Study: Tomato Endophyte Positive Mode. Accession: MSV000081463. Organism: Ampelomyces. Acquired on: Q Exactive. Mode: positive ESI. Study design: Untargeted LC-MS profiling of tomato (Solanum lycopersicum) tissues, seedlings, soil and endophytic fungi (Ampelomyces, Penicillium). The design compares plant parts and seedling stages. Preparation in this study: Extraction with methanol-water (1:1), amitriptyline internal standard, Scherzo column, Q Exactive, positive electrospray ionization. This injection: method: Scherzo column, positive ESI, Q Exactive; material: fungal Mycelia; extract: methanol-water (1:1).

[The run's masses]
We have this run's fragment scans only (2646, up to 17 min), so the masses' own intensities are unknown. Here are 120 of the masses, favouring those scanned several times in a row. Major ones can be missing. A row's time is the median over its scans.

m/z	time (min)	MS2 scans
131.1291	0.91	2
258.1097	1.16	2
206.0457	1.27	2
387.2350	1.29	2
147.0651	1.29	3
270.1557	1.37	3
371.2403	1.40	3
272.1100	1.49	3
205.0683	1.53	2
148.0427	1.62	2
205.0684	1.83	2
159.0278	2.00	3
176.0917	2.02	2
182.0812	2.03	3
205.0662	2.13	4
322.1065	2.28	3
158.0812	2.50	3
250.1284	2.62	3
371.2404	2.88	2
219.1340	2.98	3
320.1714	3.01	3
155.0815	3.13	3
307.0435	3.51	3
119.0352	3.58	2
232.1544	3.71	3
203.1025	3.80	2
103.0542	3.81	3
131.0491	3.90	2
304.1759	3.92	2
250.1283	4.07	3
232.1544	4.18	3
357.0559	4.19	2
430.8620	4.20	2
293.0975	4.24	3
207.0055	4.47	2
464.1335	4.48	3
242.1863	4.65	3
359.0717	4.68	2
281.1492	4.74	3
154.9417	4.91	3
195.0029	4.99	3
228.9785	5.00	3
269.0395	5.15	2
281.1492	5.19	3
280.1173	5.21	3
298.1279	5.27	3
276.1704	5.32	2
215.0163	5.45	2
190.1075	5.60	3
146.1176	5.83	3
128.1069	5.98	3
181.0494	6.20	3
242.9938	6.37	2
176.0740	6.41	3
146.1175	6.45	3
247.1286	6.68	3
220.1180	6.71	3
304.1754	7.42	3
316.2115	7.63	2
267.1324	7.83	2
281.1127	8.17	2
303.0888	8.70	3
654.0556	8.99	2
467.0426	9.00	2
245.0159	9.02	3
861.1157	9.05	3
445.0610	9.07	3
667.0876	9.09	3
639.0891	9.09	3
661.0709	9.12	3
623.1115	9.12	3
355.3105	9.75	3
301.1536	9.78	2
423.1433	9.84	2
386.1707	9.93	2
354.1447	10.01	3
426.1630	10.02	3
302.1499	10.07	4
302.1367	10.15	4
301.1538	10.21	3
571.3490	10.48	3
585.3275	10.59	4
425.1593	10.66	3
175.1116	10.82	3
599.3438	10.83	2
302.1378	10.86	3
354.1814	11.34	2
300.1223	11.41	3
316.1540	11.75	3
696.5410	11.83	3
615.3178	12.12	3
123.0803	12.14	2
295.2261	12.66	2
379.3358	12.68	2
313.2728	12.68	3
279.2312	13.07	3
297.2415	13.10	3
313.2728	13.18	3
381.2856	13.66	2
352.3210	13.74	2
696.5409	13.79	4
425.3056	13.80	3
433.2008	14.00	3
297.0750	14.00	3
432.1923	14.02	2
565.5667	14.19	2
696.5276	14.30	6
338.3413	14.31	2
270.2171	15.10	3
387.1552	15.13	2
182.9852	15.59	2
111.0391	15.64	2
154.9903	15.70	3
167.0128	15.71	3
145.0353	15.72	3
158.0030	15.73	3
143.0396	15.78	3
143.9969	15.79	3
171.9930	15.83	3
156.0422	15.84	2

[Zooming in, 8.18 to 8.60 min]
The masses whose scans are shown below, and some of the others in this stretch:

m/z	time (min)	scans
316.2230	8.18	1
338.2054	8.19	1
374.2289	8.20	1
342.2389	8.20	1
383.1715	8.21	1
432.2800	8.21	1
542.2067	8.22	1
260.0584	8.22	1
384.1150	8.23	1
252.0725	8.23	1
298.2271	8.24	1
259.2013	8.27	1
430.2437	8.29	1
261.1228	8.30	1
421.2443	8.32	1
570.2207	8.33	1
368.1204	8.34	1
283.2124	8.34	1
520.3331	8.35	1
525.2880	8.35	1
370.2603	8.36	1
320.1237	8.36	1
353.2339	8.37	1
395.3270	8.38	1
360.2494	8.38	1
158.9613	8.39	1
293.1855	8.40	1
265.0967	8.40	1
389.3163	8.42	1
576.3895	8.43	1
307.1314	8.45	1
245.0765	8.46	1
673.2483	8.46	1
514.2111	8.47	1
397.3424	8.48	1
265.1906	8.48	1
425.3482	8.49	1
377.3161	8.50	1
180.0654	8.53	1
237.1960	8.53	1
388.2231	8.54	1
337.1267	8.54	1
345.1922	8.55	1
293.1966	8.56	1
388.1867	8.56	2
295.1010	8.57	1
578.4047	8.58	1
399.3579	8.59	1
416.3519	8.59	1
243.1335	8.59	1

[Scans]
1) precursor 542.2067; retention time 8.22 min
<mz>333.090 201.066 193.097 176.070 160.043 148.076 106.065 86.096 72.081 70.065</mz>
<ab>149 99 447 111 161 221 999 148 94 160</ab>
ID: C26H32N5O6S+; most likely C26H31N5O6S as [M+H]+. No structure assigned. Confidence 0.73.
Peak assignments: m/z 70.065 C4H8N+; m/z 72.081 C4H10N+; m/z 86.096 C5H12N+; m/z 106.065 C7H8N+; m/z 148.076 C9H10NO+; m/z 160.043 C6H10NO2S+; m/z 176.070 C10H10NO2+; m/z 193.097 C10H13N2O2+

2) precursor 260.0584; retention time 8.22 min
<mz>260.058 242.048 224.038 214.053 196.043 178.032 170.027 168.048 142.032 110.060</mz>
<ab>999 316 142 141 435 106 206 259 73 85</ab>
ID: Composition C10H14NO5S+; not identified further. Confidence 0.92.
Peak assignments: m/z 110.060 C6H8NO+; m/z 142.032 C6H8NOS+; m/z 168.048 C8H10NOS+ (loss of C2H4O4); m/z 170.027 C7H8NO2S+ (loss of C3H6O3); m/z 178.032 C9H8NOS+; m/z 196.043 C9H10NO2S+ (loss of CH2O2 + H2O); m/z 214.053 C9H12NO3S+ (loss of CH2O2); m/z 224.038 C10H10NO3S+ (loss of 2 H2O); m/z 242.048 C10H12NO4S+ (loss of H2O); m/z 260.058 precursor

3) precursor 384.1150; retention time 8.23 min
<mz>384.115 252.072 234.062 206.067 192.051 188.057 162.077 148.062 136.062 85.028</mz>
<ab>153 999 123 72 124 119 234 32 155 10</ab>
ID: C14H17N5O8, seen as [M+H]+. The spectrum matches S-N6-succinyladenosine, O=C(O)CC(Nc1ncnc2c1ncn2C1OC(CO)C(O)C1O)C(=O)O (MSI level 2).
Peak assignments: m/z 136.062 C5H6N5+ protonated adenine; m/z 148.062 C6H6N5+; m/z 162.077 C7H8N5+; m/z 188.057 C8H6N5O+; m/z 192.051 C7H6N5O2+; m/z 206.067 C8H8N5O2+; m/z 234.062 C9H8N5O3+; m/z 252.072 C9H10N5O4+ from *n1cnc2c(NC(CC(=O)O)C(=O)O)ncnc21; m/z 384.115 precursor

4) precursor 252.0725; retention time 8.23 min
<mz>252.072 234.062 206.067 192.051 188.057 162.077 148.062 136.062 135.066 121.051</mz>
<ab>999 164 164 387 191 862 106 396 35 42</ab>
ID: Composition C9H10N5O4+; not identified further. Confidence 1.00.
Peak assignments: m/z 121.051 C5H5N4+; m/z 135.066 C6H7N4+; m/z 136.062 C5H6N5+; m/z 148.062 C6H6N5+; m/z 162.077 C7H8N5+ (loss of C2H2O4); m/z 188.057 C8H6N5O+ (loss of CH2O2 + H2O); m/z 192.051 C7H6N5O2+ (loss of C2H4O2); m/z 206.067 C8H8N5O2+ (loss of CH2O2); m/z 234.062 C9H8N5O3+ (loss of H2O); m/z 252.072 precursor

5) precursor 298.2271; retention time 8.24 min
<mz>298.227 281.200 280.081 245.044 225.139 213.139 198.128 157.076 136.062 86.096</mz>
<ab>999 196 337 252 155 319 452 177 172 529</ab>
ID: C19H28N3+; most likely C19H27N3 as [M+H]+. No structure assigned. Confidence 0.76.
Peak assignments: m/z 86.096 C5H12N+; m/z 157.076 C10H9N2+; m/z 198.128 C14H16N+; m/z 213.139 C14H17N2+ (loss of C5H11N); m/z 225.139 C15H17N2+ (loss of C4H11N); m/z 281.200 C19H25N2+ (loss of NH3); m/z 298.227 precursor
Structure candidates for C19H27N3 [M+H]+, most likely first: NCCCCCNc1c2c(nc3ccccc13)CCCCC2 (in silico) (14%); other (86%)

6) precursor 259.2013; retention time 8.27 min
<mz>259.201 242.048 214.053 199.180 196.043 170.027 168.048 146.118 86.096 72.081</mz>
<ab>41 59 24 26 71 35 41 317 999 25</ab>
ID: [M+H]+ of C13H26N2O3; a weak lead is Leu-leu-ome, COC(=O)C(CC(C)C)NC(=O)C(N)CC(C)C or something close to it. Confidence 0.52.
Peak assignments: m/z 86.096 C5H12N+; m/z 146.118 C7H16NO2+; m/z 259.201 precursor

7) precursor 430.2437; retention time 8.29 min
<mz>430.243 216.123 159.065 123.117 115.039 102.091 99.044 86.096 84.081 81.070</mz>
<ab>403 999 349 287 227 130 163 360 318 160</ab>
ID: Tentative composition C21H36NO8+. Confidence 0.58.
Peak assignments: m/z 81.070 C6H9+; m/z 84.081 C5H10N+; m/z 86.096 C5H12N+; m/z 99.044 C5H7O2+; m/z 102.091 C5H12NO+; m/z 115.039 C5H7O3+; m/z 123.117 C9H15+; m/z 159.065 C7H11O4+; m/z 216.123 C10H18NO4+; m/z 430.243 precursor
Structure candidates for C21H35NO8 [M+H]+, most likely first: CC1(C)CC(OC(=O)CCCC(=O)O)CC(C)(C)N1CCOC(=O)CCCC(=O)O (in silico) (14%); other (86%)

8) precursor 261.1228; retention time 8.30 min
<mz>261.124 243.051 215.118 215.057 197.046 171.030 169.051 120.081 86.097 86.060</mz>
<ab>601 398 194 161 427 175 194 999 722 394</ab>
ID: C14H17N2O3+; most likely C14H16N2O3 as [M+H]+. No structure assigned. Confidence 0.80.
Peak assignments: m/z 86.060 C4H8NO+; m/z 86.097 C5H12N+; m/z 120.081 C8H10N+; m/z 169.051 C11H7NO+•; m/z 215.118 C13H15N2O+ (loss of CH2O2); m/z 261.124 precursor

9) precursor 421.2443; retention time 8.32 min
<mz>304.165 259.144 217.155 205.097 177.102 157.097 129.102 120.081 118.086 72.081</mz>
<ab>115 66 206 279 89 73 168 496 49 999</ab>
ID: C21H33N4O5+; most likely C21H32N4O5 as [M+H]+. No structure assigned. Confidence 1.00.
Peak assignments: m/z 72.081 C4H10N+; m/z 118.086 C5H12NO2+; m/z 120.081 C8H10N+; m/z 129.102 C6H13N2O+; m/z 157.097 C7H13N2O2+; m/z 177.102 C10H13N2O+; m/z 205.097 C11H13N2O2+; m/z 217.155 C10H21N2O3+; m/z 259.144 C15H19N2O2+; m/z 304.165 C16H22N3O3+
Structure candidates for C21H32N4O5 [M+H]+, most likely first: CC(C)C(NC(=O)C(NC(=O)CNC(=O)C(N)Cc1ccccc1)C(C)C)C(=O)O (in silico) (19%); other (81%)

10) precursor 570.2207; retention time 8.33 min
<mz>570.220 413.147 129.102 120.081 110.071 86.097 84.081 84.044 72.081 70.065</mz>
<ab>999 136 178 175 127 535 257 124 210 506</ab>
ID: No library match. No formula scored well. By mass alone: 129.102 C6H13N2O+, 120.081 C8H10N+, 110.071 C5H8N3+, 86.097 C5H12N+, 84.081 C5H10N+, 84.044 C4H6NO+, 72.081 C4H10N+, 70.065 C4H8N+. Commonly read as 120.081 (phenylalanine immonium), 110.071 (histidine immonium), 86.097 (leucine or isoleucine immonium), though other structures fit.

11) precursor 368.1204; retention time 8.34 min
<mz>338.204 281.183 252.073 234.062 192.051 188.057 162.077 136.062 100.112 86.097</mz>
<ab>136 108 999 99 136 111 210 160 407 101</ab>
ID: C14H18N5O7+; most likely C14H17N5O7 as [M+H]+. No structure assigned. Confidence 0.94.
Peak assignments: m/z 86.097 C5H12N+; m/z 100.112 C6H14N+; m/z 136.062 C5H6N5+; m/z 162.077 C7H8N5+; m/z 188.057 C8H6N5O+; m/z 192.051 C7H6N5O2+; m/z 234.062 C9H8N5O3+; m/z 252.073 C9H10N5O4+
Structure candidates for C14H17N5O7 [M+H]+, most likely first: O=C(O)CC(Nc1ncnc2c1ncn2C1CC(O)C(CO)O1)C(=O)O (in silico) (21%); other (79%)

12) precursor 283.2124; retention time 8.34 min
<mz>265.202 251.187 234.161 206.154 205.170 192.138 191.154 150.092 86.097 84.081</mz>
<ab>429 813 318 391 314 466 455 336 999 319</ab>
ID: Tentative composition C14H27N4O2+. Confidence 0.53.
Peak assignments: m/z 84.081 C5H10N+; m/z 86.097 C5H12N+; m/z 150.092 C9H12NO+; m/z 191.154 C12H19N2+ (loss of C2H8N2O2); m/z 192.138 C12H18NO+ (loss of C2H9N3O); m/z 205.170 C13H21N2+ (loss of CH6N2O2); m/z 206.154 C13H20NO+ (loss of CH7N3O); m/z 234.161 C13H20N3O+; m/z 251.187 C13H23N4O+ (loss of CH4O); m/z 265.202 C14H25N4O+ (loss of H2O)

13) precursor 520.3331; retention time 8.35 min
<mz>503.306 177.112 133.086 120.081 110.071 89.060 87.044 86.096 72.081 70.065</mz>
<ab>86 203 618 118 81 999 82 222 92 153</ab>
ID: Composition C22H50NO12+; not identified further. Confidence 0.98. Likely class: Organooxygen compounds.
Peak assignments: m/z 87.044 C4H7O2+; m/z 89.060 C4H9O2+; m/z 133.086 C6H13O3+; m/z 177.112 C8H17O4+; m/z 503.306 C22H47O12+ (loss of NH3)

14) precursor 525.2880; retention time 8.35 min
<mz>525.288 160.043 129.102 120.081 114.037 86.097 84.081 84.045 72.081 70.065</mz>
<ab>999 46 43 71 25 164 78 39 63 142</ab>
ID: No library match. No formula scored well. By mass alone: 129.102 C6H13N2O+, 120.081 C8H10N+, 86.097 C5H12N+, 84.081 C5H10N+, 84.045 C4H6NO+, 72.081 C4H10N+, 70.065 C4H8N+. Commonly read as 120.081 (phenylalanine immonium), 86.097 (leucine or isoleucine immonium), 84.081 (lysine or pipecolate immonium), though other structures fit.

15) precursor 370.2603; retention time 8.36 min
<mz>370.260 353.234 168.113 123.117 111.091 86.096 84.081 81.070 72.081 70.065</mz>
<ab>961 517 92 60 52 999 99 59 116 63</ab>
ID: Tentative composition C21H32N5O+. Confidence 0.53.
Peak assignments: m/z 70.065 C4H8N+; m/z 72.081 C4H10N+; m/z 81.070 C6H9+; m/z 84.081 C5H10N+; m/z 86.096 C5H12N+; m/z 111.091 C6H11N2+; m/z 123.117 C9H15+; m/z 168.113 C8H14N3O+; m/z 353.234 C21H29N4O+ (loss of NH3); m/z 370.260 precursor

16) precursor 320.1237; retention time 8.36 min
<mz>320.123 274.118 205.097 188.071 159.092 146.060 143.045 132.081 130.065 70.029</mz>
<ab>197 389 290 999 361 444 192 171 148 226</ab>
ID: [M+H]+ of C15H17N3O5; a weak lead is NC(CC(=O)NC(Cc1c[nH]c2ccccc12)C(=O)O)C(=O)O or something close to it. Confidence 0.52. Likely class: Carboxylic acids and derivatives.
Peak assignments: m/z 70.029 C3H4NO+; m/z 130.065 C9H8N+; m/z 132.081 C9H10N+; m/z 143.045 C5H7N2O3+; m/z 146.060 C9H8NO+; m/z 159.092 C10H11N2+; m/z 188.071 C11H10NO2+; m/z 205.097 C11H13N2O2+; m/z 274.118 C14H16N3O3+ (loss of CH2O2); m/z 320.123 precursor
Structure candidates for C15H17N3O5 [M+H]+, most likely first: NC(CC(=O)NC(Cc1c[nH]c2ccccc12)C(=O)O)C(=O)O (40%); aspartyltryptophan, NC(CC(=O)O)C(=O)NC(Cc1c[nH]c2ccccc12)C(=O)O (21%); other (39%)

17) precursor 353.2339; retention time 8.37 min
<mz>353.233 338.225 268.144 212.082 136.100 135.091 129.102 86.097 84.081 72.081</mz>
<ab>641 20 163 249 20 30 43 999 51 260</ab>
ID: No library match. Candidate ion formulas, none certain: C21H29N4O+, score 0.37. By mass alone: 86.097 C5H12N+, 84.081 C5H10N+, 72.081 C4H10N+. Commonly read as 86.097 (leucine or isoleucine immonium), though other structures fit.

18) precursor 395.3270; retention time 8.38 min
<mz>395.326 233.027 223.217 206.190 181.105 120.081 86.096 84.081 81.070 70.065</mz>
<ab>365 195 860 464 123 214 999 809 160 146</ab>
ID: Tentative composition C23H43N2O3+. Confidence 0.79.
Peak assignments: m/z 70.065 C4H8N+; m/z 81.070 C6H9+; m/z 84.081 C5H10N+; m/z 86.096 C5H12N+; m/z 120.081 C8H10N+; m/z 206.190 C14H24N+; m/z 223.217 C14H27N2+; m/z 395.326 precursor

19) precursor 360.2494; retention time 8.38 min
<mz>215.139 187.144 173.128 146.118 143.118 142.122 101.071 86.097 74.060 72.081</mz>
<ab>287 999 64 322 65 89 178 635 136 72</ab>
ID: C17H34N3O5+; most likely C17H33N3O5 as [M+H]+. No structure assigned. Confidence 0.98. Likely class: Polypeptides.
Peak assignments: m/z 72.081 C4H10N+; m/z 74.060 C3H8NO+; m/z 86.097 C5H12N+; m/z 101.071 C4H9N2O+; m/z 142.122 C8H16NO+; m/z 143.118 C7H15N2O+; m/z 146.118 C7H16NO2+; m/z 173.128 C8H17N2O2+; m/z 187.144 C9H19N2O2+; m/z 215.139 C10H19N2O3+

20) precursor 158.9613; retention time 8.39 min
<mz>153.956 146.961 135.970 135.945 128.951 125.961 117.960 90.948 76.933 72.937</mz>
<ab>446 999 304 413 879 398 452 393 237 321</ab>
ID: Reads as salt cluster ion. Confidence 0.80.

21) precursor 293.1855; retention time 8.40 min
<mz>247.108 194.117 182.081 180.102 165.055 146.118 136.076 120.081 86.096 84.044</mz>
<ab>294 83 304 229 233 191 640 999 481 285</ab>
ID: C16H25N2O3+; most likely C16H24N2O3 as [M+H]+. No structure assigned. Confidence 0.76. Likely class: Carboxylic acids and derivatives.
Peak assignments: m/z 84.044 C4H6NO+; m/z 86.096 C5H12N+; m/z 120.081 C8H10N+; m/z 136.076 C8H10NO+; m/z 146.118 C7H16NO2+; m/z 165.055 C9H9O3+; m/z 180.102 C10H14NO2+; m/z 182.081 C9H12NO3+; m/z 194.117 C11H16NO2+ (loss of C5H9NO)
Structure candidates for C16H24N2O3 [M+H]+, most likely first: COC(=O)C(CC(C)C)NC(=O)C(N)Cc1ccccc1 (7%); COC(=O)C(Cc1ccccc1)NC(=O)C(N)CC(C)C (4%); other (89%)

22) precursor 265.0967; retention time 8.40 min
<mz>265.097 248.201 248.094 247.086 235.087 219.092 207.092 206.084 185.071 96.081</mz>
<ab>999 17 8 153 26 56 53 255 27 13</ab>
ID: Likely Perlolyrine, OCc1ccc(-c2nccc3c2[nH]c2ccccc23)o1 (C16H12N2O2, [M+H]+). Confidence 0.74.
Peak assignments: m/z 185.071 C11H9N2O+ (loss of C5H4O); m/z 206.084 C14H10N2+•; m/z 207.092 C14H11N2+ (loss of C2H2O2); m/z 219.092 C15H11N2+ (loss of CH2O2); m/z 235.087 C15H11N2O+ (loss of CH2O); m/z 247.086 C16H11N2O+ (loss of H2O); m/z 265.097 precursor
Structure candidates for C16H12N2O2 [M+H]+, most likely first: Perlolyrine, OCc1ccc(-c2nccc3c2[nH]c2ccccc23)o1 (74%); other (26%)

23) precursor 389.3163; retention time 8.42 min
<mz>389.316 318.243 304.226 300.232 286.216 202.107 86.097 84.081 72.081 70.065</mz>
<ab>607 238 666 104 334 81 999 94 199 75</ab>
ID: C24H41N2O2+; most likely C24H40N2O2 as [M+H]+. No structure assigned. Confidence 0.78.
Peak assignments: m/z 70.065 C4H8N+; m/z 72.081 C4H10N+; m/z 84.081 C5H10N+; m/z 86.097 C5H12N+; m/z 286.216 C19H28NO+; m/z 300.232 C20H30NO+ (loss of C4H11NO); m/z 304.226 C19H30NO2+ (loss of C5H11N); m/z 318.243 C20H32NO2+ (loss of C4H9N); m/z 389.316 precursor

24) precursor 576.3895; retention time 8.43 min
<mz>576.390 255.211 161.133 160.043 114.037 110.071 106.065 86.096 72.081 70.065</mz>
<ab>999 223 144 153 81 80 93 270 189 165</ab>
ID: C33H54NO7+; most likely C33H53NO7 as [M+H]+. No structure assigned. This scan alone may not settle the call. Confidence 0.86.
Peak assignments: m/z 70.065 C4H8N+; m/z 72.081 C4H10N+; m/z 86.096 C5H12N+; m/z 106.065 C7H8N+; m/z 161.133 C12H17+; m/z 255.211 C19H27+; m/z 576.390 precursor
Structure candidates for C33H53NO7 [M+H]+, most likely first: 3beta-{O-glucopyranosyloxy}-22alphaN-spirosol-5-ene, CC1CCC2(NC1)OC1CC3C4CC=C5CC(OC6OC(CO)C(O)C(O)C6O)CCC5(C)C4CCC3(C)C1C2C (31%); CC1CC(O)C2C(C)C3C(CC4C5CC=C6CC(OC7OC(CO)C(O)C(O)C7O)CCC6(C)C5CCC43C)N2C1 (4%); other (65%)

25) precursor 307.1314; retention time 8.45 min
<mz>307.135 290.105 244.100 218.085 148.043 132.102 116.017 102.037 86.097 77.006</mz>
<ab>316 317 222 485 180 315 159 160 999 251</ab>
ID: C12H23N2O5S+; most likely C12H22N2O5S as [M+H]+. No structure assigned. Confidence 0.99.
Peak assignments: m/z 77.006 C2H5OS+; m/z 86.097 C5H12N+; m/z 102.037 C4H8NS+; m/z 116.017 C4H6NOS+; m/z 132.102 C6H14NO2+; m/z 148.043 C5H10NO2S+; m/z 218.085 C9H16NO3S+ (loss of C3H7NO2); m/z 244.100 C11H18NO3S+ (loss of CH5NO2); m/z 290.105 C12H20NO5S+ (loss of NH3); m/z 307.135 precursor
Structure candidates for C12H22N2O5S [M+H]+, most likely first: CC(C)CC(NC(=O)C(C)SCC(N)C(=O)O)C(=O)O (in silico) (8%); CCC(C)C(NC(=O)C(C)SCC(N)C(=O)O)C(=O)O (in silico) (3%); other (89%)

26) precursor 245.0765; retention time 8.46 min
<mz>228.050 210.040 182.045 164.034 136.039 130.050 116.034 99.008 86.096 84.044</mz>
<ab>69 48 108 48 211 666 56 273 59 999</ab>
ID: C9H13N2O6+; most likely C9H12N2O6 as [M+H]+. No structure assigned. Confidence 0.98.
Peak assignments: m/z 84.044 C4H6NO+; m/z 99.008 C4H3O3+; m/z 116.034 C4H6NO3+; m/z 130.050 C5H8NO3+; m/z 136.039 C7H6NO2+; m/z 164.034 C8H6NO3+; m/z 182.045 C8H8NO4+ (loss of CH5NO2); m/z 210.040 C9H8NO5+ (loss of H2O + NH3); m/z 228.050 C9H10NO6+ (loss of NH3)
Structure candidates for C9H12N2O6 [M+H]+, most likely first: NC(=O)CCC(NC(=O)C=CC(=O)O)C(=O)O (in silico) (17%); other (83%)

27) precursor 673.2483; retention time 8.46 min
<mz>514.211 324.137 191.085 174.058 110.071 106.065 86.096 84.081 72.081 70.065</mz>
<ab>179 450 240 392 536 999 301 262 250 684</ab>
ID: [M+H]+ of C31H40N6O7S2; a weak lead is CC1(C)SC(CNC(=O)C(NC(=O)C(NC(=O)C(N)c2ccccc2)C2NC(C(=O)O)C(C)(C)S2)c2ccccc2)NC1C(=O)O or something close to it. Confidence 0.62. Likely class: Carboxylic acids and derivatives.
Peak assignments: m/z 70.065 C4H8N+; m/z 72.081 C4H10N+; m/z 84.081 C5H10N+; m/z 86.096 C5H12N+; m/z 106.065 C7H8N+; m/z 110.071 C5H8N3+; m/z 174.058 C7H12NO2S+

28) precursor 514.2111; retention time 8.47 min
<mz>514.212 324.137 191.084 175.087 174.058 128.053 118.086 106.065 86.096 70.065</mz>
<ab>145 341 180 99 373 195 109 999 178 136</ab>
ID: C25H32N5O5S+; most likely C25H31N5O5S as [M+H]+. No structure assigned. Confidence 0.89.
Peak assignments: m/z 70.065 C4H8N+; m/z 86.096 C5H12N+; m/z 106.065 C7H8N+; m/z 118.086 C5H12NO2+; m/z 128.053 C6H10NS+; m/z 174.058 C7H12NO2S+; m/z 175.087 C10H11N2O+; m/z 191.084 C7H15N2O2S+; m/z 514.212 precursor
Structure candidates for C25H31N5O5S [M+H]+, most likely first: CC1(C)SC(CNC(=O)C(NC(=O)CNC(=O)C(N)c2ccccc2)c2ccccc2)NC1C(=O)O (in silico) (11%); other (89%)

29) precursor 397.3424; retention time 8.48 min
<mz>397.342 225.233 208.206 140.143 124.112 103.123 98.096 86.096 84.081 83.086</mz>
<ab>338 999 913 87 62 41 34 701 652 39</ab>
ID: C23H45N2O3+; most likely C23H44N2O3 as [M+H]+. No structure assigned. Confidence 0.82.
Peak assignments: m/z 84.081 C5H10N+; m/z 86.096 C5H12N+; m/z 103.123 C5H15N2+; m/z 124.112 C8H14N+; m/z 140.143 C9H18N+; m/z 208.206 C14H26N+; m/z 225.233 C14H29N2+; m/z 397.342 precursor

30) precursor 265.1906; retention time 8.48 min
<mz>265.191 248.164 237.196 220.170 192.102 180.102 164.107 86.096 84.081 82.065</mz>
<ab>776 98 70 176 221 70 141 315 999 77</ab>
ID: Composition C15H25N2O2+; not identified further. Confidence 0.97.
Peak assignments: m/z 82.065 C5H8N+; m/z 84.081 C5H10N+; m/z 86.096 C5H12N+; m/z 164.107 C10H14NO+; m/z 180.102 C10H14NO2+ (loss of C5H11N); m/z 192.102 C11H14NO2+ (loss of C4H11N); m/z 220.170 C14H22NO+ (loss of CH3NO); m/z 237.196 C14H25N2O+ (loss of CO); m/z 248.164 C15H22NO2+ (loss of NH3); m/z 265.191 precursor

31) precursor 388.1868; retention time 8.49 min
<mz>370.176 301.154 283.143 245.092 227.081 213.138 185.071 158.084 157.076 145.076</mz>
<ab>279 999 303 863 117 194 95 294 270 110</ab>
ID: C20H26N3O5+; most likely C20H25N3O5 as [M+H]+. No structure assigned. Confidence 0.96.
Peak assignments: m/z 145.076 C9H9N2+; m/z 157.076 C10H9N2+; m/z 158.084 C10H10N2+•; m/z 185.071 C11H9N2O+; m/z 213.138 C14H17N2+; m/z 227.081 C13H11N2O2+; m/z 245.092 C13H13N2O3+; m/z 283.143 C17H19N2O2+; m/z 301.154 C17H21N2O3+ (loss of C3H5NO2); m/z 370.176 C20H24N3O4+ (loss of H2O)

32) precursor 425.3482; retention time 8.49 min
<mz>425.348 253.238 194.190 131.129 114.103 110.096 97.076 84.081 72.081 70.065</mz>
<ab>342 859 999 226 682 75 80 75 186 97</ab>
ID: Tentative composition C23H45N4O3+. Confidence 0.86.
Peak assignments: m/z 70.065 C4H8N+; m/z 72.081 C4H10N+; m/z 84.081 C5H10N+; m/z 97.076 C5H9N2+; m/z 110.096 C7H12N+; m/z 114.103 C5H12N3+; m/z 131.129 C5H15N4+; m/z 194.190 C13H24N+; m/z 253.238 C14H29N4+; m/z 425.348 precursor

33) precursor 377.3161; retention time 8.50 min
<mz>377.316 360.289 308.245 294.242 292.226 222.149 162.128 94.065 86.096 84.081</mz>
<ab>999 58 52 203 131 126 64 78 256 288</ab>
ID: C23H41N2O2+; most likely C23H40N2O2 as [M+H]+. No structure assigned. Confidence 0.82.
Peak assignments: m/z 84.081 C5H10N+; m/z 86.096 C5H12N+; m/z 94.065 C6H8N+; m/z 162.128 C11H16N+; m/z 222.149 C13H20NO2+; m/z 292.226 C18H30NO2+ (loss of C5H11N); m/z 294.242 C18H32NO2+ (loss of C5H9N); m/z 308.245 C18H32N2O2+•; m/z 360.289 C23H38NO2+ (loss of NH3); m/z 377.316 precursor

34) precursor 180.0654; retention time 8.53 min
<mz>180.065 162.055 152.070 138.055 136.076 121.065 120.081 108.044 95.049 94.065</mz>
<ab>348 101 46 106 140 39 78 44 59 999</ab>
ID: Putatively 4-Acetamidobenzoic acid (C9H9NO3, [M+H]+): CC(=O)Nc1ccc(C(=O)O)cc1.
Peak assignments: m/z 94.065 C6H8N+ (loss of C3H2O3); m/z 136.076 C8H10NO+ (loss of CO2); m/z 138.055 C7H8NO2+ (loss of C2H2O); m/z 162.055 C9H8NO2+ (loss of H2O); m/z 180.065 precursor

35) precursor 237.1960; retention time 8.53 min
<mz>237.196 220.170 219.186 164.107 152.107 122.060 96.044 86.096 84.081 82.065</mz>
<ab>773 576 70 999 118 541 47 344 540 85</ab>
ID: C14H25N2O+; most likely C14H24N2O as [M+H]+. No structure assigned. Confidence 0.87.
Peak assignments: m/z 82.065 C5H8N+; m/z 84.081 C5H10N+; m/z 86.096 C5H12N+; m/z 96.044 C5H6NO+; m/z 122.060 C7H8NO+; m/z 152.107 C9H14NO+ (loss of C5H11N); m/z 164.107 C10H14NO+ (loss of C4H11N); m/z 219.186 C14H23N2+ (loss of H2O); m/z 220.170 C14H22NO+ (loss of NH3); m/z 237.196 precursor

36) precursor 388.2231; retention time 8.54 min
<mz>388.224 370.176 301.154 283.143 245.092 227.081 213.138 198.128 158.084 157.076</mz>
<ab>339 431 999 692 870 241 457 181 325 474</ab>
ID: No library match. Candidate ion formulas, none certain: C21H30N3O4+, score 0.56. The first would be C21H29N3O4 as [M+H]+. If C21H30N3O4+: fragment formulas: 301.154 C17H21N2O3+, 283.143 C17H19N2O2+, 245.092 C13H13N2O3+, 227.081 C13H11N2O2+, 213.138 C14H17N2+, 198.128 C14H16N+, 157.076 C10H9N2+.

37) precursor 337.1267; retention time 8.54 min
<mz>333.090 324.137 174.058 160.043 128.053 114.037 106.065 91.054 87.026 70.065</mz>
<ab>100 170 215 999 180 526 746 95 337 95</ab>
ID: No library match. No formula scored well. By mass alone: 106.065 C7H8N+, 91.054 C7H7+, 70.065 C4H8N+.

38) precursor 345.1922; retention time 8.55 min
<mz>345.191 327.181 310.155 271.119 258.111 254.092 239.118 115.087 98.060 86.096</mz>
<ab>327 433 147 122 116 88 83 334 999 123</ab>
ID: Tentative composition C18H25N4O3+. Confidence 0.86.
Peak assignments: m/z 86.096 C5H12N+; m/z 98.060 C5H8NO+; m/z 115.087 C5H11N2O+; m/z 239.118 C15H15N2O+; m/z 258.111 C13H14N4O2+•; m/z 271.119 C14H15N4O2+ (loss of C4H10O); m/z 310.155 C18H20N3O2+ (loss of H2O + NH3); m/z 327.181 C18H23N4O2+ (loss of H2O); m/z 345.191 precursor

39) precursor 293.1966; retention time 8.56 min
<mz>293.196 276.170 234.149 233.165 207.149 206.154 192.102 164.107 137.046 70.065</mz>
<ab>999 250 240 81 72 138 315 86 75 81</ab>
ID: C15H25N4O2+ fits the precursor's mass; [M+H]+ of C15H24N4O2. Structure not assigned.
Peak assignments: m/z 70.065 C4H8N+; m/z 137.046 C5H5N4O+; m/z 164.107 C10H14NO+; m/z 192.102 C11H14NO2+; m/z 206.154 C13H20NO+ (loss of C2H5N3O); m/z 207.149 C12H19N2O+ (loss of C3H6N2O); m/z 233.165 C14H21N2O+ (loss of CH4N2O); m/z 234.149 C14H20NO2+ (loss of CH5N3); m/z 276.170 C15H22N3O2+ (loss of NH3); m/z 293.196 precursor

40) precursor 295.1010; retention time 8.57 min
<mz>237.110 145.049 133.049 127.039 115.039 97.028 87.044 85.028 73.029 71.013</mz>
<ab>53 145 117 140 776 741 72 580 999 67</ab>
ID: Composition C11H19O9+; not identified further. Confidence 1.00.
Peak assignments: m/z 71.013 C3H3O2+; m/z 73.029 C3H5O2+; m/z 85.028 C4H5O2+; m/z 87.044 C4H7O2+; m/z 97.028 C5H5O2+; m/z 115.039 C5H7O3+; m/z 127.039 C6H7O3+; m/z 133.049 C5H9O4+; m/z 145.049 C6H9O4+

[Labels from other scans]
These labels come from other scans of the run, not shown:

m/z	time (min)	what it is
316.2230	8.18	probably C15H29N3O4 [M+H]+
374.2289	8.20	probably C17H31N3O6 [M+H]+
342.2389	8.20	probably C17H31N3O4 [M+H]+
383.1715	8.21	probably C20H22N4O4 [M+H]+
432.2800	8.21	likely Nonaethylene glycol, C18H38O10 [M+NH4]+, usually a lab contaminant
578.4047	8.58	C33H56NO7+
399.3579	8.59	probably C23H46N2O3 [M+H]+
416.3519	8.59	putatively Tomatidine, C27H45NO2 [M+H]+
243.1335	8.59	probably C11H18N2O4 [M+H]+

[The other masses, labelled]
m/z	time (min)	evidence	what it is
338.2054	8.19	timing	probably [M+Na]+ of the molecule that gives 316.2230 (C15H29N3O4)
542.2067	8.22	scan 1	probably C26H31N5O6S [M+H]+
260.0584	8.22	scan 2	C10H14NO5S+
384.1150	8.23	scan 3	putatively S-N6-succinyladenosine, C14H17N5O8 [M+H]+
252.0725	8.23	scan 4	C9H10N5O4+
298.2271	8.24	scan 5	probably C19H27N3 [M+H]+
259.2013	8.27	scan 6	tentatively Leu-leu-ome or an isomer, C13H26N2O3 [M+H]+
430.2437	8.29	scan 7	tentatively C21H36NO8+
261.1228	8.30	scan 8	probably C14H16N2O3 [M+H]+
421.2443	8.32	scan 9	probably C21H32N4O5 [M+H]+
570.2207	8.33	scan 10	unknown
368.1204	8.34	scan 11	probably C14H17N5O7 [M+H]+
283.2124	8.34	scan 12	tentatively C14H27N4O2+
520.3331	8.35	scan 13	C22H50NO12+
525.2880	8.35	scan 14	unknown
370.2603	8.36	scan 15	tentatively C21H32N5O+
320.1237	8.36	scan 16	tentatively NC(CC(=O)NC(Cc1c[nH]c2ccccc12)C(=O)O)C(=O)O or an isomer, C15H17N3O5 [M+H]+
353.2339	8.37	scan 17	unknown
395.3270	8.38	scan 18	tentatively C23H43N2O3+
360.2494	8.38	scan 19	probably C17H33N3O5 [M+H]+
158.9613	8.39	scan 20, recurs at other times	probably a salt cluster ion (perhaps background, or a peak's tail)
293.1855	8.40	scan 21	probably C16H24N2O3 [M+H]+
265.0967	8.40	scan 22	likely Perlolyrine, C16H12N2O2 [M+H]+
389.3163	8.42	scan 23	probably C24H40N2O2 [M+H]+
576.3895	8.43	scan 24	probably C33H53NO7 [M+H]+
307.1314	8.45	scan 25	probably C12H22N2O5S [M+H]+
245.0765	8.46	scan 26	probably C9H12N2O6 [M+H]+
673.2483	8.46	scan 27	tentatively CC1(C)SC(CNC(=O)C(NC(=O)C(NC(=O)C(N)c2ccccc2)C2NC(C(=O)O)C(C)(C)S2)c2ccccc2)NC1C(=O)O or an isomer, C31H40N6O7S2 [M+H]+
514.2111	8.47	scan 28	probably C25H31N5O5S [M+H]+
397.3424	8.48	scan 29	probably C23H44N2O3 [M+H]+
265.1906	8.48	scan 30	C15H25N2O2+
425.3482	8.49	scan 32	tentatively C23H45N4O3+
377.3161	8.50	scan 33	probably C23H40N2O2 [M+H]+
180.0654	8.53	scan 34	putatively 4-Acetamidobenzoic acid, C9H9NO3 [M+H]+
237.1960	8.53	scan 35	probably C14H24N2O [M+H]+
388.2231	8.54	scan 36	unknown
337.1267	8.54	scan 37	unknown
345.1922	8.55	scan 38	tentatively C18H25N4O3+
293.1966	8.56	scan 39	probably C15H24N4O2 [M+H]+
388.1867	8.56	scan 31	probably C20H25N3O5 [M+H]+
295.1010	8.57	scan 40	C11H19O9+

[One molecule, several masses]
- At 8.18 min, 2 masses probably come from one molecule, C15H29N3O4: 316.2230 [M+H]+ and 338.2054 [M+Na]+.